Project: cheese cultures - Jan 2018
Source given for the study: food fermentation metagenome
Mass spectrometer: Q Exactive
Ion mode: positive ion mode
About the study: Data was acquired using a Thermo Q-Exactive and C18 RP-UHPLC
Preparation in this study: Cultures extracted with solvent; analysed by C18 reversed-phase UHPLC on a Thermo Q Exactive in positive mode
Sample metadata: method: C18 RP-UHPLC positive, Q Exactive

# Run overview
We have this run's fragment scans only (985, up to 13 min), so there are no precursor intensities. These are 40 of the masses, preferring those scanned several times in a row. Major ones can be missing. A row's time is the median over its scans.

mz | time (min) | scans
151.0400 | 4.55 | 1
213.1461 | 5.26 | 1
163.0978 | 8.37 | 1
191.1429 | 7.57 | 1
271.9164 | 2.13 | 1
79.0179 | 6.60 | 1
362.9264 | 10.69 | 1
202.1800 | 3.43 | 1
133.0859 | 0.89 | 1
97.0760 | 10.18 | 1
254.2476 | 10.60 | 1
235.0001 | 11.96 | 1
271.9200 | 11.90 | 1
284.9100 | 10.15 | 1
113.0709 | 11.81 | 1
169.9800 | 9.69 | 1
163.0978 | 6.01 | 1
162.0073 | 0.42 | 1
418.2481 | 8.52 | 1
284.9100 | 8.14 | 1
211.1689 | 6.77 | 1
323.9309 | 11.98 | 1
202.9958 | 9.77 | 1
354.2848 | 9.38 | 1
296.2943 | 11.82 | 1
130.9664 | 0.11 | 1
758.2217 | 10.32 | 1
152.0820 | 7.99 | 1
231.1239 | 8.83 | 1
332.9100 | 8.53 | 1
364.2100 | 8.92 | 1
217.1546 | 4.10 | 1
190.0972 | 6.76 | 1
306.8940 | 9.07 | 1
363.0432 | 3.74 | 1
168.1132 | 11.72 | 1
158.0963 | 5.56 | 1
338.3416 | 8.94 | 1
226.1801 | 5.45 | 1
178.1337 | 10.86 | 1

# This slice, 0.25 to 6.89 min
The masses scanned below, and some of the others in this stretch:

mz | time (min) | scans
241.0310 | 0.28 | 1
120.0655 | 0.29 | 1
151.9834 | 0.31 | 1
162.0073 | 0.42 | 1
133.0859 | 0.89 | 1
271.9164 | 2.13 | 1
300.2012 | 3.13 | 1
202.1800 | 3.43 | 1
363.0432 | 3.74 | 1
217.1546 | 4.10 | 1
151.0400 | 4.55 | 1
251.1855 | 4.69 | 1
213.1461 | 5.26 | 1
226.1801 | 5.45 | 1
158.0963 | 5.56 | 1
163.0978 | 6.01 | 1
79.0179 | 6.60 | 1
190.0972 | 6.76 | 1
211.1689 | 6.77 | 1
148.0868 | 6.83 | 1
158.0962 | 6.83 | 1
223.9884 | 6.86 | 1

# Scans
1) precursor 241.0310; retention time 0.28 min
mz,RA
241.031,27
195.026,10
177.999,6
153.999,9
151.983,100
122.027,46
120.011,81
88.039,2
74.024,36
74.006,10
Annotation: [M+H]+ of Cystine (C6H12N2O4S2); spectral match. NC(CSSCC(N)C(=O)O)C(=O)O. Belongs to Organic acids and derivatives / Carboxylic acids and derivatives.
Peaks:
  m/z 74.006 C2H4NS+
  m/z 74.024 C2H4NO2+
  m/z 88.039 C3H6NO2+
  m/z 120.011 C3H6NO2S+
  m/z 122.027 C3H8NO2S+
  m/z 151.983 C3H6NO2S2+ loss of C3H7NO2
  m/z 153.999 C3H8NO2S2+ loss of C3H5NO2
  m/z 177.999 C5H8NO2S2+ loss of CH5NO2
  m/z 195.026 C5H11N2O2S2+ loss of CH2O2
  m/z 241.031 C6H13N2O4S2+ (precursor)

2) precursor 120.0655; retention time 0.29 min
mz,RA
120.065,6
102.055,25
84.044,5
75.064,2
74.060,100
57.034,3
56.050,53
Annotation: Likely formula C4H9NO3 ([M+H]+, ion C4H10NO3+). Confidence 1.00. Likely class: Carboxylic acids and derivatives.
Ranked candidates for C4H9NO3 [M+H]+:
  threonine, CC(O)C(N)C(=O)O, p=0.16
  something else, p=0.84
Peaks:
  m/z 56.050 C3H6N+ loss of CH2O2 + H2O
  m/z 74.060 C3H8NO+ loss of CH2O2
  m/z 84.044 C4H6NO+ loss of 2 H2O
  m/z 102.055 C4H8NO2+ loss of H2O
  m/z 120.065 C4H10NO3+ (precursor)

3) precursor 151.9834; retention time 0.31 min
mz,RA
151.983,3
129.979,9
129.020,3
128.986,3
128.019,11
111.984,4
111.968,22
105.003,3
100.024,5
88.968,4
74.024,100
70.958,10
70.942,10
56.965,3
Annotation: Ion formula C3H6NO2S2+; adduct and structure open. May be an in-source fragment. Confidence 0.91.
Peaks:
  m/z 74.024 C2H4NO2+ loss of CH2S2
  m/z 88.968 C2HO2S+ loss of CH5NS
  m/z 151.983 C3H6NO2S2+ (precursor)

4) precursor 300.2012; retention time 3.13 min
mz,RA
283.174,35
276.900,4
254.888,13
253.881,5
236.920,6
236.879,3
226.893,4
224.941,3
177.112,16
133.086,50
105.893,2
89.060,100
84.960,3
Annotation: Best structure, with high confidence: Hexaethylene glycol, OCCOCCOCCOCCOCCOCCO (C12H26O7, [M+NH4]+). Confidence 0.92. Likely class: Organooxygen compounds.
Ranked candidates for C12H26O7 [M+NH4]+:
  Hexaethylene glycol, OCCOCCOCCOCCOCCOCCO, p=0.92
  something else, p=0.08
Peaks:
  m/z 89.060 C4H9O2+ from *CCOCCO
  m/z 133.086 C6H13O3+ from *CCOCCOCCO
  m/z 283.174 C12H27O7+ loss of NH3

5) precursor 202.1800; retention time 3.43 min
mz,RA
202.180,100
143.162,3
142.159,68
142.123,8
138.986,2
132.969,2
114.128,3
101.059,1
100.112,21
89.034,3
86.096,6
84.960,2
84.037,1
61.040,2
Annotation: Likely formula C11H23NO2 ([M+H]+, ion C11H24NO2+). Confidence 0.99.
Peaks:
  m/z 86.096 C5H12N+
  m/z 100.112 C6H14N+
  m/z 142.123 C8H16NO+ loss of C3H8O
  m/z 142.159 C9H20N+ loss of C2H4O2
  m/z 202.180 C11H24NO2+ (precursor)

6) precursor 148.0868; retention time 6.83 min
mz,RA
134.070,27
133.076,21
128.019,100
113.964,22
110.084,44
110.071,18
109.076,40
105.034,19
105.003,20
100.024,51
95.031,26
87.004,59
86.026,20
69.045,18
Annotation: Ion formula probably C8H10N3+. A better scan would help confirm this. Much of the strong signal is not assigned to this ion.

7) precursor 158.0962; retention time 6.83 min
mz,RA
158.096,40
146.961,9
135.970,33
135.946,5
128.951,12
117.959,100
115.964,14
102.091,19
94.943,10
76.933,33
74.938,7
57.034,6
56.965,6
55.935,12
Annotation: Reads as inorganic or metal-containing ion. Confidence 0.80.

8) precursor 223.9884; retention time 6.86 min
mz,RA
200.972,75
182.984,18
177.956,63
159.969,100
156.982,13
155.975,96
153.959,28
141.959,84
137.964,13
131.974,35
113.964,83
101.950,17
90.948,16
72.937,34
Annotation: Reads as inorganic or metal-containing ion. Confidence 0.80.

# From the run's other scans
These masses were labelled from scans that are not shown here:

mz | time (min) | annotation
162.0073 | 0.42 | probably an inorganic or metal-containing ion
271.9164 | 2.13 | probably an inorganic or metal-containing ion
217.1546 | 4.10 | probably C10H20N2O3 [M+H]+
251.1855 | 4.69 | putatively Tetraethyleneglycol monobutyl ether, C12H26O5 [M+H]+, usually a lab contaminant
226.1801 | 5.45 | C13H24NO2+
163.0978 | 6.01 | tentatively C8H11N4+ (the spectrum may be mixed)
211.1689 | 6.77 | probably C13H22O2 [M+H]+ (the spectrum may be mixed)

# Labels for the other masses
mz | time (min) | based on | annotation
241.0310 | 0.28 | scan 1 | putatively Cystine, C6H12N2O4S2 [M+H]+
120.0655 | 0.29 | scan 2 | probably C4H9NO3 [M+H]+
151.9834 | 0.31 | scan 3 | probably C3H6NO2S2+
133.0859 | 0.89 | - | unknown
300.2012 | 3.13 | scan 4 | Hexaethylene glycol, C12H26O7 [M+NH4]+, usually a lab contaminant
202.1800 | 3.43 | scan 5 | probably C11H23NO2 [M+H]+
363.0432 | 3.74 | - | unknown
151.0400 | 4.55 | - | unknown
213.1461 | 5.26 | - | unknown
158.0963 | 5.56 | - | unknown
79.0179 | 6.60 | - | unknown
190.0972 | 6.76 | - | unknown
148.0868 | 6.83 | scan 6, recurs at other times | tentatively C8H10N3+ (the spectrum may be mixed) (perhaps background, or a peak's tail)
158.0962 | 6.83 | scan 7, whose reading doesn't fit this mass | unknown
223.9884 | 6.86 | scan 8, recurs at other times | probably an inorganic or metal-containing ion (perhaps background, or a peak's tail)